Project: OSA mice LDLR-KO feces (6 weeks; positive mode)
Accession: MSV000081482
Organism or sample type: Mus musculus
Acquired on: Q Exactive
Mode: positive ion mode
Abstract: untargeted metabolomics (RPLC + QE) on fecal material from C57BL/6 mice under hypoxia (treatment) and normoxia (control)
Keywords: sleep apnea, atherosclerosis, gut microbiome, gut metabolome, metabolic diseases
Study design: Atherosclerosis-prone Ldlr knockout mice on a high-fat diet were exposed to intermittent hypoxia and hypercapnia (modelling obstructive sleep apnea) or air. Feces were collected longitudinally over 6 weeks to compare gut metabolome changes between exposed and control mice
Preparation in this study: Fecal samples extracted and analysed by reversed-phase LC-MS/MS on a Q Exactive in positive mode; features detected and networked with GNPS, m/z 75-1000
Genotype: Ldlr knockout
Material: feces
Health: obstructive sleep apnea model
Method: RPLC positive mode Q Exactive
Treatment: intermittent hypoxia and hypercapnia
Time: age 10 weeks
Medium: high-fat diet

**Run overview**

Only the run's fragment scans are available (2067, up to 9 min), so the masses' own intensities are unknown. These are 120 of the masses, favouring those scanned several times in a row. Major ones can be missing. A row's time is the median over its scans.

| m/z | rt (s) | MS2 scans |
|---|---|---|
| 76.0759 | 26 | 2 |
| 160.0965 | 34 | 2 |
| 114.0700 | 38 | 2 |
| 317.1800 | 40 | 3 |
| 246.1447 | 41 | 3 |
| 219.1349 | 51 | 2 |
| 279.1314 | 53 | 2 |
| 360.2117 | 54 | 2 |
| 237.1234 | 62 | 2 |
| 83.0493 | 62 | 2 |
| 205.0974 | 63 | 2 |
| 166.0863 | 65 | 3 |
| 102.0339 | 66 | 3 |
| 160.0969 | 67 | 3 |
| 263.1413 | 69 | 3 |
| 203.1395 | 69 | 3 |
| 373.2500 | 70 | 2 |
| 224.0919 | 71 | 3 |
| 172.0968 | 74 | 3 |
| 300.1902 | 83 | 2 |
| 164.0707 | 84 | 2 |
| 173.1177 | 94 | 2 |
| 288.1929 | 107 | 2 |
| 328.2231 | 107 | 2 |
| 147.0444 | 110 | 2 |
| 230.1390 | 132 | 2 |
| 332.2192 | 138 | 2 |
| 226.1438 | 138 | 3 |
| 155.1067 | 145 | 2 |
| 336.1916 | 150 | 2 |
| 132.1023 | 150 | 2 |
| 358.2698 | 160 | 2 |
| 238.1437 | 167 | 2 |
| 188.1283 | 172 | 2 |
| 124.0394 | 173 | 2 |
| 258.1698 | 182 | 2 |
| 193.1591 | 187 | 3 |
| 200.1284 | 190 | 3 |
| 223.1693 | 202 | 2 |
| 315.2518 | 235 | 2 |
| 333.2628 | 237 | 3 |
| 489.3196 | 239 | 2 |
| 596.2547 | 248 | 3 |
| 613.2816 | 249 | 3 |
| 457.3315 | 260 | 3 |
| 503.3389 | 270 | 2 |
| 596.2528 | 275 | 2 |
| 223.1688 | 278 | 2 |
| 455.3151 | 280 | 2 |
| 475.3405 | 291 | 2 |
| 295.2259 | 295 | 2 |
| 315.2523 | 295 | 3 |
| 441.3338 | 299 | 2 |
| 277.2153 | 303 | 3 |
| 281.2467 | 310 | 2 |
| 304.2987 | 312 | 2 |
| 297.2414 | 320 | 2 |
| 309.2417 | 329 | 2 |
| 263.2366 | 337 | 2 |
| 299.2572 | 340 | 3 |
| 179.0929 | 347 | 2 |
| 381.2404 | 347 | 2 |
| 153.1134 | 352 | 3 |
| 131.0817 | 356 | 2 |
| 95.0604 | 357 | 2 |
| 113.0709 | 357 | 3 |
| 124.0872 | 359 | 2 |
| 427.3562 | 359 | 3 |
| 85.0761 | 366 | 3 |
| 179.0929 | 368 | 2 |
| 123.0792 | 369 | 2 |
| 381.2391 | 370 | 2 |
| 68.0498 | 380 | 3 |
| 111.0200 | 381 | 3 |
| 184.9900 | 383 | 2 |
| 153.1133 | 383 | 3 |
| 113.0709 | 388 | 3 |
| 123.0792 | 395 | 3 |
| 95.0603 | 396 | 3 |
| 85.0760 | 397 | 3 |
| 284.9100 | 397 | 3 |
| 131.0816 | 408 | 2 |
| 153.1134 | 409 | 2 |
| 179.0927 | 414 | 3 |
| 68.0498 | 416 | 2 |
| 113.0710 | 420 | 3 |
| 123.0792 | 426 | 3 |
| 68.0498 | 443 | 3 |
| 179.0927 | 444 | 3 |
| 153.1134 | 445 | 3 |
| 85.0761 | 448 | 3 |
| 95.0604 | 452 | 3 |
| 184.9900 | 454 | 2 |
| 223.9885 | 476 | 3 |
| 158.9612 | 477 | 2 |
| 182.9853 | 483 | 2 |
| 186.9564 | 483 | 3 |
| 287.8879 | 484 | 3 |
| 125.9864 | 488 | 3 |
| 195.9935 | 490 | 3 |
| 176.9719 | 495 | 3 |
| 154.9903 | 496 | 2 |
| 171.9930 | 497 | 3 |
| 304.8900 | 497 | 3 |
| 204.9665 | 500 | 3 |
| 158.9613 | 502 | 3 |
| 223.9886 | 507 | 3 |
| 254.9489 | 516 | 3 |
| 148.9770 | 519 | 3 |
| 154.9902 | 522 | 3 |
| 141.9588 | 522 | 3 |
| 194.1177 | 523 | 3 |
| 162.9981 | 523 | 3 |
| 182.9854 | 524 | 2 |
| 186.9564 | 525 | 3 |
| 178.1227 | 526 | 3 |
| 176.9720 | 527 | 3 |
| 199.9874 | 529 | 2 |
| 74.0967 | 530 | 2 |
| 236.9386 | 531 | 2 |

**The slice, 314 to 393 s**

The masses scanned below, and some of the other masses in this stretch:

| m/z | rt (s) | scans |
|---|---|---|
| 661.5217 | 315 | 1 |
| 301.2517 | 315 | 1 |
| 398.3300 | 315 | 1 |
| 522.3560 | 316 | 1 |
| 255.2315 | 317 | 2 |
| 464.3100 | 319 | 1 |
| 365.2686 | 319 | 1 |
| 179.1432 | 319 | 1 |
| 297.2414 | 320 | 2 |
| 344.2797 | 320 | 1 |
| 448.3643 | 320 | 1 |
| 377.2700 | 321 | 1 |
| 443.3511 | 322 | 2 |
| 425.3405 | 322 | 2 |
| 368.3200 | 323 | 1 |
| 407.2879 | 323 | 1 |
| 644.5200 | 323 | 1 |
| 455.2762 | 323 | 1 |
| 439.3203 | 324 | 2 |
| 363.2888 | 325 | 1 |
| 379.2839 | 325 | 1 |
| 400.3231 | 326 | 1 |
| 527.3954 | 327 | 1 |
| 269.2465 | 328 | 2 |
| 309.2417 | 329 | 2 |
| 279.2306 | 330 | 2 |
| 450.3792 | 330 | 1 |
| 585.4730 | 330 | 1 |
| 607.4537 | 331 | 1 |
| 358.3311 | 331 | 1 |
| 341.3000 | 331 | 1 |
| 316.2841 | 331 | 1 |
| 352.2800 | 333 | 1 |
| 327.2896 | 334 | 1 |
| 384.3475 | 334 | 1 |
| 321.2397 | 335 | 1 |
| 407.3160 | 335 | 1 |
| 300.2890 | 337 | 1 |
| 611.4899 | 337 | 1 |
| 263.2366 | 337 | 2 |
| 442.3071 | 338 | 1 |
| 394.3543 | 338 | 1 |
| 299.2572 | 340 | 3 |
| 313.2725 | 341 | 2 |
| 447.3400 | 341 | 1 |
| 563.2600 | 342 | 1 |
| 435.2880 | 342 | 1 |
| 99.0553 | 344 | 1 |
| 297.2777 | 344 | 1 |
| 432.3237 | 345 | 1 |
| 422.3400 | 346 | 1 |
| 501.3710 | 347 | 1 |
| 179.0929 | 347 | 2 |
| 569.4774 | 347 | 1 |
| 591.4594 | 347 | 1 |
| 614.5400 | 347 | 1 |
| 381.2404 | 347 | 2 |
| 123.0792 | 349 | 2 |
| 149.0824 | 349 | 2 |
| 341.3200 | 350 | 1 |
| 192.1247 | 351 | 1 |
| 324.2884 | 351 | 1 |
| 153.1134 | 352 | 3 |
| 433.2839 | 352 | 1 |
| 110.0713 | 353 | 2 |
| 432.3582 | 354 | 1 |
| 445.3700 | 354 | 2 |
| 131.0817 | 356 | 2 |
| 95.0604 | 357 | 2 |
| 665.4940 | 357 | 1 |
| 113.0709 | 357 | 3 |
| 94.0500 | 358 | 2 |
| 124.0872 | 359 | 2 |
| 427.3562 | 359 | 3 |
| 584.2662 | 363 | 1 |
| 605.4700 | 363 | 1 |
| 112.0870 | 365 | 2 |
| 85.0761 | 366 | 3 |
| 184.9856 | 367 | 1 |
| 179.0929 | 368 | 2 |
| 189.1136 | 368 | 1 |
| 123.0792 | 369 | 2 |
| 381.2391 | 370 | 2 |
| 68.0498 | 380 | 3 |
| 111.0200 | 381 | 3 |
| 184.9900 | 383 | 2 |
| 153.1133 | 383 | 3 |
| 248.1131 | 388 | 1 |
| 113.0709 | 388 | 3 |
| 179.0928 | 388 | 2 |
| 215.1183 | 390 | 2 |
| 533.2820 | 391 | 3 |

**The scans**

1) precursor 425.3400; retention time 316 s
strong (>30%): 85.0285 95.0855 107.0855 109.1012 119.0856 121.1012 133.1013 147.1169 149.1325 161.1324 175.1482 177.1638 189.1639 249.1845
Fragments with one fitting formula: 161.1324 C12H17+, 149.1325 C11H17+, 147.1169 C11H15+, 133.1013 C10H13+, 119.0856 C9H11+, 109.1012 C8H13+, 107.0855 C8H11+, 95.0855 C7H11+, 85.0285 C4H5O2+.

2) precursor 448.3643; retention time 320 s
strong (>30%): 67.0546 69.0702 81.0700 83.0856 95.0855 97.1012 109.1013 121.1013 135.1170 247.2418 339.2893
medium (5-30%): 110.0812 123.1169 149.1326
Tentatively Diglyceryl monooleate, CCCCCCCCC=CCCCCCCCC(=O)OCC(O)COCC(O)CO or a related isomer (C24H46O6, [M+NH4]+). Class: Glycerolipids.
Assigned peaks:
  339.2893 = C21H39O3+
  149.1326 = C11H17+
  135.1170 = C10H15+
  123.1169 = C9H15+
  109.1013 = C8H13+
  97.1012 = C7H13+
  95.0855 = C7H11+
  83.0856 = C6H11+
  81.0700 = C6H9+
  69.0702 = C5H9+
  67.0546 = C5H7+
Ranked candidates for C24H46O6 [M+NH4]+:
  Diglyceryl monooleate, CCCCCCCCC=CCCCCCCCC(=O)OCC(O)COCC(O)CO (0.28)
  [2-(2,3-dihydroxypropoxy)-3-hydroxypropyl] octadec-9-enoate, CCCCCCCCC=CCCCCCCCC(=O)OCC(CO)OCC(O)CO (0.09)
  CCCCCCCCC=CCCCCCCCC(=O)OC(CO)COCC(O)CO (0.06)
  something else (0.57)

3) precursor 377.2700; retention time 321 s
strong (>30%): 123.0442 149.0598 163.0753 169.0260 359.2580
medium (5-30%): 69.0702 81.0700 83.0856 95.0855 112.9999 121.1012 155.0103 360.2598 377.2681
C23H37O4+; most likely C23H36O4 as [M+H]+. No structure assigned.
Assigned peaks:
  377.2681 = C23H37O4+ (precursor)
  359.2580 = C23H35O3+
  163.0753 = C10H11O2+
  149.0598 = C9H9O2+
  123.0442 = C7H7O2+
  95.0855 = C7H11+
  83.0856 = C6H11+
  81.0700 = C6H9+
  69.0702 = C5H9+

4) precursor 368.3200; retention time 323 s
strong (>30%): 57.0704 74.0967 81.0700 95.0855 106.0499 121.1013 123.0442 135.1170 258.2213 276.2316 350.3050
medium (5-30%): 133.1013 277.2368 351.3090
Fragments with one fitting formula: 135.1170 C10H15+, 133.1013 C10H13+, 106.0499 C3H8NO3+, 95.0855 C7H11+, 81.0700 C6H9+, 74.0967 C4H12N+, 57.0704 C4H9+.

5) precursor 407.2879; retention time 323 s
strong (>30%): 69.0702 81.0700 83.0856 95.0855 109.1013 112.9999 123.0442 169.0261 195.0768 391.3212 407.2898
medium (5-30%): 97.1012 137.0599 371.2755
Fragments with one fitting formula: 109.1013 C8H13+, 97.1012 C7H13+, 95.0855 C7H11+, 83.0856 C6H11+, 81.0700 C6H9+, 69.0702 C5H9+.

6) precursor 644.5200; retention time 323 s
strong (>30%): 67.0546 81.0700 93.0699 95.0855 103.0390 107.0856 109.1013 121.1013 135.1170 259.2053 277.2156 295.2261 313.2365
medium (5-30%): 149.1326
C40H70NO5+; most likely C40H66O5 as [M+NH4]+. No structure assigned.
Assigned peaks:
  313.2365 = C18H33O4+
  295.2261 = C18H31O3+
  277.2156 = C18H29O2+
  259.2053 = C18H27O+
  149.1326 = C11H17+
  135.1170 = C10H15+
  109.1013 = C8H13+
  107.0856 = C8H11+
  103.0390 = C4H7O3+
  95.0855 = C7H11+
  93.0699 = C7H9+
  81.0700 = C6H9+
  67.0546 = C5H7+

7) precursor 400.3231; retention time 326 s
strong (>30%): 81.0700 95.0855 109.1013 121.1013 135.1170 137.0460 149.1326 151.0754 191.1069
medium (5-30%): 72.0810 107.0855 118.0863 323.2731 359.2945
Tentative composition C26H42NO2+.
Assigned peaks:
  359.2945 = C24H39O2+
  323.2731 = C24H35+
  191.1069 = C12H15O2+
  151.0754 = C9H11O2+
  149.1326 = C11H17+
  135.1170 = C10H15+
  118.0863 = C5H12NO2+
  109.1013 = C8H13+
  107.0855 = C8H11+
  95.0855 = C7H11+
  81.0700 = C6H9+
  72.0810 = C4H10N+

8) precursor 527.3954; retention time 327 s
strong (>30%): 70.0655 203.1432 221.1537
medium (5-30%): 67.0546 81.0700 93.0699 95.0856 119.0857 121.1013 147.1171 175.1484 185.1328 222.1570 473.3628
Neutral losses: 3 H2O to 473.3628. Fragments with one fitting formula: 147.1171 C11H15+, 119.0857 C9H11+, 95.0856 C7H11+, 93.0699 C7H9+, 81.0700 C6H9+, 70.0655 C4H8N+, 67.0546 C5H7+.

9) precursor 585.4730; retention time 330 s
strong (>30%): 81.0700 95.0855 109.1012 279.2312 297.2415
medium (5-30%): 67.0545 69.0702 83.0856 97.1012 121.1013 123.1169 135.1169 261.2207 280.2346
Tentative composition C34H65O7+.
Assigned peaks:
  297.2415 = C18H33O3+
  279.2312 = C18H31O2+
  261.2207 = C18H29O+
  135.1169 = C10H15+
  123.1169 = C9H15+
  109.1012 = C8H13+
  97.1012 = C7H13+
  95.0855 = C7H11+
  83.0856 = C6H11+
  81.0700 = C6H9+
  69.0702 = C5H9+
  67.0545 = C5H7+

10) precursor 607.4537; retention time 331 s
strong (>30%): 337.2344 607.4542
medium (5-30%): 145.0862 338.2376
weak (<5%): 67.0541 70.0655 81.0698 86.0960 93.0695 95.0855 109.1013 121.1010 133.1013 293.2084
Tentative composition C34H64NaO7+.
Assigned peaks:
  607.4542 = C34H64NaO7+ (precursor)
  337.2344 = C18H34NaO4+
  293.2084 = C16H30NaO3+
  145.0862 = C7H13O3+
  95.0855 = C7H11+
  81.0698 = C6H9+

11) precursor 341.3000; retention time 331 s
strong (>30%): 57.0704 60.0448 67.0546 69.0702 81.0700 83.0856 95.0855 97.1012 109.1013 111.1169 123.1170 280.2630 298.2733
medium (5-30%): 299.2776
Fragments with one fitting formula: 123.1170 C9H15+, 111.1169 C8H15+, 109.1013 C8H13+, 97.1012 C7H13+, 95.0855 C7H11+, 83.0856 C6H11+, 81.0700 C6H9+, 69.0702 C5H9+, 67.0546 C5H7+, 60.0448 C2H6NO+, 57.0704 C4H9+.

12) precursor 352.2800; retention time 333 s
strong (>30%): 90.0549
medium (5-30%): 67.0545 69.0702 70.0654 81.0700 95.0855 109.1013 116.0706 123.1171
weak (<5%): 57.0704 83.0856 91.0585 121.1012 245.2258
Fragments with one fitting formula: 123.1171 C9H15+, 116.0706 C5H10NO2+, 109.1013 C8H13+, 95.0855 C7H11+, 90.0549 C3H8NO2+, 81.0700 C6H9+, 70.0654 C4H8N+, 69.0702 C5H9+, 67.0545 C5H7+.

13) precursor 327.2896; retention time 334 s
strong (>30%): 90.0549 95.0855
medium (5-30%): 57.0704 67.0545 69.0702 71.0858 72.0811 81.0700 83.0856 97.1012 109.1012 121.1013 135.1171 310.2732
C20H39O3+; most likely C20H38O3 as [M+H]+. No structure assigned.
Assigned peaks:
  135.1171 = C10H15+
  109.1012 = C8H13+
  97.1012 = C7H13+
  95.0855 = C7H11+
  83.0856 = C6H11+
  81.0700 = C6H9+
  71.0858 = C5H11+
  69.0702 = C5H9+
  67.0545 = C5H7+
  57.0704 = C4H9+
Ranked candidates for C20H38O3 [M+H]+:
  ethyl 8-(3-octyloxiran-2-yl)octanoate, CCCCCCCCC1OC1CCCCCCCC(=O)OCC (0.14)
  something else (0.86)

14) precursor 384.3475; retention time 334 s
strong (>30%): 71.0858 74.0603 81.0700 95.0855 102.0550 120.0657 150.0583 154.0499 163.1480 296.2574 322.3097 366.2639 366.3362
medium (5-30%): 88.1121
C23H46NO3+; most likely C23H45NO3 as [M+H]+. No structure assigned.
Assigned peaks:
  366.3362 = C23H44NO2+
  322.3097 = C21H40NO+
  296.2574 = C18H34NO2+
  163.1480 = C12H19+
  120.0657 = C4H10NO3+
  102.0550 = C4H8NO2+
  95.0855 = C7H11+
  88.1121 = C5H14N+
  81.0700 = C6H9+
  74.0603 = C3H8NO+
  71.0858 = C5H11+

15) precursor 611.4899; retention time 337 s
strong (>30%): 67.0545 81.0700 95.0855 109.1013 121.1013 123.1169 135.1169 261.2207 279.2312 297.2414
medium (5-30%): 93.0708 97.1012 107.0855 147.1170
Fragments with one fitting formula: 147.1170 C11H15+, 135.1169 C10H15+, 123.1169 C9H15+, 109.1013 C8H13+, 107.0855 C8H11+, 97.1012 C7H13+, 95.0855 C7H11+, 93.0708 C7H9+, 81.0700 C6H9+, 67.0545 C5H7+.

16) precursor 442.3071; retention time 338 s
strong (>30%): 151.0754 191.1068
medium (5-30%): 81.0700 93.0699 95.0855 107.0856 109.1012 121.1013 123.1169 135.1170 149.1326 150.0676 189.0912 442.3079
Candidate ion formulas, none certain: C26H40N3O3+ 0.47. Fragments with one fitting formula: 149.1326 C11H17+, 135.1170 C10H15+, 123.1169 C9H15+, 109.1012 C8H13+, 107.0856 C8H11+, 95.0855 C7H11+, 93.0699 C7H9+, 81.0700 C6H9+.

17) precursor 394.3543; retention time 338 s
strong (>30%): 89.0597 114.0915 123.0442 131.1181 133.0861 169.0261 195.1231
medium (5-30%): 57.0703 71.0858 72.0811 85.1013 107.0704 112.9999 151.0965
Composition C21H48NO5+; not identified further. Class: Organooxygen compounds. This scan alone may not settle the call.
Assigned peaks:
  195.1231 = C8H19O5+
  151.0965 = C6H15O4+
  107.0704 = C4H11O3+
  85.1013 = C6H13+
  71.0858 = C5H11+
  57.0703 = C4H9+

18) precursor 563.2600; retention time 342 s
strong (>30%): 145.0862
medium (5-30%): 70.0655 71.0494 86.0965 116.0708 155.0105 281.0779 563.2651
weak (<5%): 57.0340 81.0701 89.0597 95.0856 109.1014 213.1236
Fragments with one fitting formula: 116.0708 C5H10NO2+, 86.0965 C5H12N+, 70.0655 C4H8N+.

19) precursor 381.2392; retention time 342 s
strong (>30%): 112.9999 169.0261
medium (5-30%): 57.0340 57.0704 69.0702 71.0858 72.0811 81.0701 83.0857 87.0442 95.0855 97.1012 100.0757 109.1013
Fragments with one fitting formula: 109.1013 C8H13+, 97.1012 C7H13+, 95.0855 C7H11+, 87.0442 C4H7O2+, 83.0857 C6H11+, 81.0701 C6H9+, 72.0811 C4H10N+, 71.0858 C5H11+, 69.0702 C5H9+, 57.0704 C4H9+, 57.0340 C3H5O+.

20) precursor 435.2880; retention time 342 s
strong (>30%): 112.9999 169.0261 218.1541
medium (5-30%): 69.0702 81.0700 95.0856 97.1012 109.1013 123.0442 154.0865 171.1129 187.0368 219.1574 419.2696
C22H44O6P+; most likely C22H43O6P as [M+H]+. No structure assigned. This scan alone may not settle the call.
Assigned peaks:
  187.0368 = C4H12O6P+
  169.0261 = C4H10O5P+
  123.0442 = C7H7O2+
  112.9999 = CH6O4P+
  109.1013 = C8H13+
  97.1012 = C7H13+
  95.0856 = C7H11+
  81.0700 = C6H9+
  69.0702 = C5H9+
Ranked candidates for C22H43O6P [M+H]+:
  CCCCCCCCC=CCCCCCCC=COCC(O)COP(=O)(O)OC (in silico) (0.12)
  something else (0.88)

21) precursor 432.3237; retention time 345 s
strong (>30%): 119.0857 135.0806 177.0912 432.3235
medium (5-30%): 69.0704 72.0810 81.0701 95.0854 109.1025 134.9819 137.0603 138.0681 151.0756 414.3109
Candidate ion formulas, none certain: C23H47NO4P+ 0.49. Fragments with one fitting formula: 119.0857 C9H11+, 109.1025 C8H13+, 95.0854 C7H11+, 81.0701 C6H9+, 72.0810 C4H10N+, 69.0704 C5H9+.

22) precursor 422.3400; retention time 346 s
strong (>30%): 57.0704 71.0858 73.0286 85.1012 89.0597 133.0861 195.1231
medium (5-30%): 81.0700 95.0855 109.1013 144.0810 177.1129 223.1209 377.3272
Fragments with one fitting formula: 144.0810 C10H10N+, 109.1013 C8H13+, 95.0855 C7H11+, 89.0597 C4H9O2+, 85.1012 C6H13+, 81.0700 C6H9+, 73.0286 C3H5O2+, 71.0858 C5H11+, 57.0704 C4H9+.

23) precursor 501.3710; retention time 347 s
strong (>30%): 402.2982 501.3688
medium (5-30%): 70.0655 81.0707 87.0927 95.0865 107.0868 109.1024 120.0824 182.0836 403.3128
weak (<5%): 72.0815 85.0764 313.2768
Fragments with one fitting formula: 109.1024 C8H13+, 107.0868 C8H11+, 95.0865 C7H11+, 87.0927 C4H11N2+, 85.0764 C4H9N2+, 81.0707 C6H9+, 72.0815 C4H10N+, 70.0655 C4H8N+.

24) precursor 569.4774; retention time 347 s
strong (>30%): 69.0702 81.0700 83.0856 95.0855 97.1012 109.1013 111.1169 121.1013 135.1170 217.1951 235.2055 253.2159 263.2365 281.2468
C34H65O6+; most likely C34H64O6 as [M+H]+. No structure assigned.
Assigned peaks:
  281.2468 = C18H33O2+
  263.2365 = C18H31O+
  253.2159 = C16H29O2+
  235.2055 = C16H27O+
  217.1951 = C16H25+
  135.1170 = C10H15+
  111.1169 = C8H15+
  109.1013 = C8H13+
  97.1012 = C7H13+
  95.0855 = C7H11+
  83.0856 = C6H11+
  81.0700 = C6H9+
  69.0702 = C5H9+

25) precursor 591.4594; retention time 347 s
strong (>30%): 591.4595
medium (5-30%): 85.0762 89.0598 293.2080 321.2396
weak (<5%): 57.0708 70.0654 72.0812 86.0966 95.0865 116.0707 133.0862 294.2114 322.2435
Appears at about the same time as scan 24, and together they fit one molecule, C34H64O6, as [M+H]+ there and [M+Na]+ here. From this scan alone: Fragments with one fitting formula: 116.0707 C5H10NO2+, 95.0865 C7H11+, 89.0598 C4H9O2+, 86.0966 C5H12N+, 85.0762 C4H9N2+, 72.0812 C4H10N+, 70.0654 C4H8N+, 57.0708 C4H9+.

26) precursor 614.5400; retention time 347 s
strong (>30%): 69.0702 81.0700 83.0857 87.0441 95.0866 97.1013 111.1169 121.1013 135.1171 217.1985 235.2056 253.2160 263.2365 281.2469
Tentative composition C36H72NO6+.
Assigned peaks:
  281.2469 = C18H33O2+
  263.2365 = C18H31O+
  253.2160 = C16H29O2+
  235.2056 = C16H27O+
  135.1171 = C10H15+
  111.1169 = C8H15+
  97.1013 = C7H13+
  95.0866 = C7H11+
  87.0441 = C4H7O2+
  83.0857 = C6H11+
  81.0700 = C6H9+
  69.0702 = C5H9+

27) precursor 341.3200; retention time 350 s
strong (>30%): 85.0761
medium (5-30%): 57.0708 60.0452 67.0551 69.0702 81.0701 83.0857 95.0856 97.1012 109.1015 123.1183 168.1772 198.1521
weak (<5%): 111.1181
Fragments with one fitting formula: 109.1015 C8H13+, 97.1012 C7H13+, 95.0856 C7H11+, 85.0761 C4H9N2+, 83.0857 C6H11+, 81.0701 C6H9+, 69.0702 C5H9+, 67.0551 C5H7+, 60.0452 C2H6NO+, 57.0708 C4H9+.

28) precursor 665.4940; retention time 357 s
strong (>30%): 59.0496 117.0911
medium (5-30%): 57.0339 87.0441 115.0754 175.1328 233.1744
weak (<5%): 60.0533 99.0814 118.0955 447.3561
Fragments with one fitting formula: 87.0441 C4H7O2+, 59.0496 C3H7O+, 57.0339 C3H5O+.

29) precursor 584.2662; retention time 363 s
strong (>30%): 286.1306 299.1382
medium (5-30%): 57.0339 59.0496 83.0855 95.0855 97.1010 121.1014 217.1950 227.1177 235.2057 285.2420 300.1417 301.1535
Fragments with one fitting formula: 97.1010 C7H13+, 95.0855 C7H11+, 83.0855 C6H11+, 59.0496 C3H7O+, 57.0339 C3H5O+.

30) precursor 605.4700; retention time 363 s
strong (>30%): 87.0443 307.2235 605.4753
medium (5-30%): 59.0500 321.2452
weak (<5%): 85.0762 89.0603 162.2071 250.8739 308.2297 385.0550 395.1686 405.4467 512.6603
Fragments with one fitting formula: 89.0603 C4H9O2+, 87.0443 C4H7O2+, 85.0762 C4H9N2+, 59.0500 C3H7O+.

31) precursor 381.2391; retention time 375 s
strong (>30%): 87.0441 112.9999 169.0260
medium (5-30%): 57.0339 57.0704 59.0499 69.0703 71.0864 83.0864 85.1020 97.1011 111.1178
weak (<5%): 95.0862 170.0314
Candidate ion formulas, none certain: C18H38O6P+ 0.23. Fragments with one fitting formula: 111.1178 C8H15+, 97.1011 C7H13+, 87.0441 C4H7O2+, 85.1020 C6H13+, 83.0864 C6H11+, 71.0864 C5H11+, 69.0703 C5H9+, 59.0499 C3H7O+, 57.0704 C4H9+, 57.0339 C3H5O+.

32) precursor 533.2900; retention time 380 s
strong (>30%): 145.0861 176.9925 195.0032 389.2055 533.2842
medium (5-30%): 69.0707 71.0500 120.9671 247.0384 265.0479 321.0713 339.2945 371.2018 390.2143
Tentative composition C24H47NaO9P+.
Assigned peaks:
  533.2842 = C24H47NaO9P+ (precursor)
  389.2055 = C17H35NaO6P+
  321.0713 = C10H19NaO8P+
  195.0032 = C3H9NaO6P+
  176.9925 = C3H7NaO5P+
  145.0861 = C7H13O3+
  71.0500 = C4H7O+
  69.0707 = C5H9+

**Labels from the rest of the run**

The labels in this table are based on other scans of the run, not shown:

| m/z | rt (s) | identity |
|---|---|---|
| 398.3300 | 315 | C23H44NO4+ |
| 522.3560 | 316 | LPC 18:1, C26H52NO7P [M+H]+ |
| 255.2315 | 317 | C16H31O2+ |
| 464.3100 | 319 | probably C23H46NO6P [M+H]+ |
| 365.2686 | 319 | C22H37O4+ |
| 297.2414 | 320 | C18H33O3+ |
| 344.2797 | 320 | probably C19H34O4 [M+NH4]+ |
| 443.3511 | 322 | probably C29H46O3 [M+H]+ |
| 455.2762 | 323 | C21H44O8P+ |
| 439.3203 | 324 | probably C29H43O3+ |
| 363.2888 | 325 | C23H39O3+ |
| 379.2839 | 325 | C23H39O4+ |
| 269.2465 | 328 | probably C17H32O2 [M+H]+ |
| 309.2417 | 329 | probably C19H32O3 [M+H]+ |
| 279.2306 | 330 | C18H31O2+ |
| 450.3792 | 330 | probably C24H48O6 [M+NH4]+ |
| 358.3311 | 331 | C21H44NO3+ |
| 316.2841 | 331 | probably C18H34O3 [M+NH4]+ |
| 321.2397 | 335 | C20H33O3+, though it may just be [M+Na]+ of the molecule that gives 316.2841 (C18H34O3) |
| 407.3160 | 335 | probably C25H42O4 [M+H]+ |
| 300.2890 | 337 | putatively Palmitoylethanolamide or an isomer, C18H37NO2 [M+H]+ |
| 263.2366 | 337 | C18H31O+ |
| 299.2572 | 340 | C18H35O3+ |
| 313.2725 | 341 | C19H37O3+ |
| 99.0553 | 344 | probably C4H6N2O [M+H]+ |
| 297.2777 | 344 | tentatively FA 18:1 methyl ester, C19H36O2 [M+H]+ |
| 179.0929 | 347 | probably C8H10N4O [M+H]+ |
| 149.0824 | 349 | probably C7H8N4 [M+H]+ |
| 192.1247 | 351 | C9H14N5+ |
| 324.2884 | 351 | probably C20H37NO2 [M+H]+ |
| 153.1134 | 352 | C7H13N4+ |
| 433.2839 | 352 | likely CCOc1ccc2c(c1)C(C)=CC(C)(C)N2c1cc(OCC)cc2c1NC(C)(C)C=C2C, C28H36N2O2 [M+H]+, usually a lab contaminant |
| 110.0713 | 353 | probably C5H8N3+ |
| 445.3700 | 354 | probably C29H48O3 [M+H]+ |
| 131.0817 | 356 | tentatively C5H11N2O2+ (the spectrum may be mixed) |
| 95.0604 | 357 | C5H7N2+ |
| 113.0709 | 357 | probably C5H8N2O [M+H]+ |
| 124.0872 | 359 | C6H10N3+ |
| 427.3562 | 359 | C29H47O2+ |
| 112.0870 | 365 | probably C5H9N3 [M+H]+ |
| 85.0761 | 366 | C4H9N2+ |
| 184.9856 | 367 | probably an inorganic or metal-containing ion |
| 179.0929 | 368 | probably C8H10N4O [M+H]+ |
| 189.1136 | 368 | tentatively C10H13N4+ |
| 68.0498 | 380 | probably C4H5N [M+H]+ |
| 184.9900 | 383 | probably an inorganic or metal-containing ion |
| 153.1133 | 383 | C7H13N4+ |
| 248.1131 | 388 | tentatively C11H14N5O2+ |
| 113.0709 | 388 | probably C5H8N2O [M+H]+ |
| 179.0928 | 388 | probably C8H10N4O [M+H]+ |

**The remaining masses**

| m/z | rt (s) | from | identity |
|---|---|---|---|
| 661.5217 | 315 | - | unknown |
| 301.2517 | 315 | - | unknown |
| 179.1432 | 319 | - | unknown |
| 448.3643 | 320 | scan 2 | tentatively Diglyceryl monooleate or an isomer, C24H46O6 [M+NH4]+ |
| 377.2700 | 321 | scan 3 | probably C23H36O4 [M+H]+ |
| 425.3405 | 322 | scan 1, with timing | probably [M+H-H2O]+ of the molecule that gives 443.3511 (C29H46O3) |
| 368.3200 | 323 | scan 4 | unknown |
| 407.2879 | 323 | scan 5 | unknown |
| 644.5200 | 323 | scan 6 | probably C40H66O5 [M+NH4]+ |
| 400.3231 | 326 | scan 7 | tentatively C26H42NO2+ |
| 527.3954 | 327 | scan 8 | unknown |
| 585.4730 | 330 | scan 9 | tentatively C34H65O7+ |
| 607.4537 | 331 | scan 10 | tentatively C34H64NaO7+ |
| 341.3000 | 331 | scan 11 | unknown |
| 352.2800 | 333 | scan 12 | unknown |
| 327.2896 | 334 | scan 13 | probably C20H38O3 [M+H]+ |
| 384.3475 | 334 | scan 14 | probably C23H45NO3 [M+H]+ |
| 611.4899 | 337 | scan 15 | unknown |
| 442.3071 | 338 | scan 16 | unknown |
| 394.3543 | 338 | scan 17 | probably C21H48NO5+ |
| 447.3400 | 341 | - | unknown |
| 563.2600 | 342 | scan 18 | unknown |
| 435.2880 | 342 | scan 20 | probably C22H43O6P [M+H]+ |
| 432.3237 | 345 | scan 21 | unknown |
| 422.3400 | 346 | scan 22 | unknown |
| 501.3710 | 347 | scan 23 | unknown |
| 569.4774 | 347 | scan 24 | probably C34H64O6 [M+H]+ |
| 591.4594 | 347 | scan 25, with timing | probably [M+Na]+ of the molecule that gives 569.4774 (C34H64O6) |
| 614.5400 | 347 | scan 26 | tentatively C36H72NO6+ |
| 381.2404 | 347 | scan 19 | unknown |
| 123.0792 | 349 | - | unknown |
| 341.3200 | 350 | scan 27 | unknown |
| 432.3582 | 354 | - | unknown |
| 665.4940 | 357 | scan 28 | unknown |
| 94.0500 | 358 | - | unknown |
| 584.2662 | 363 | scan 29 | unknown |
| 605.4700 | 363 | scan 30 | unknown |
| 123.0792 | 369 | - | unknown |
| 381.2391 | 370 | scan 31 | unknown |
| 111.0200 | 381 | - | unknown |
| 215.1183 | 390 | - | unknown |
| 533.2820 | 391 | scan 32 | tentatively C24H47NaO9P+ |

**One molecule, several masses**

- At 322 s, 2 masses probably come from one molecule, C29H46O3: 443.3511 [M+H]+ and 425.3405 [M+H-H2O]+.
- At 347 s, 2 masses probably come from one molecule, C34H64O6: 569.4774 [M+H]+ and 591.4594 [M+Na]+.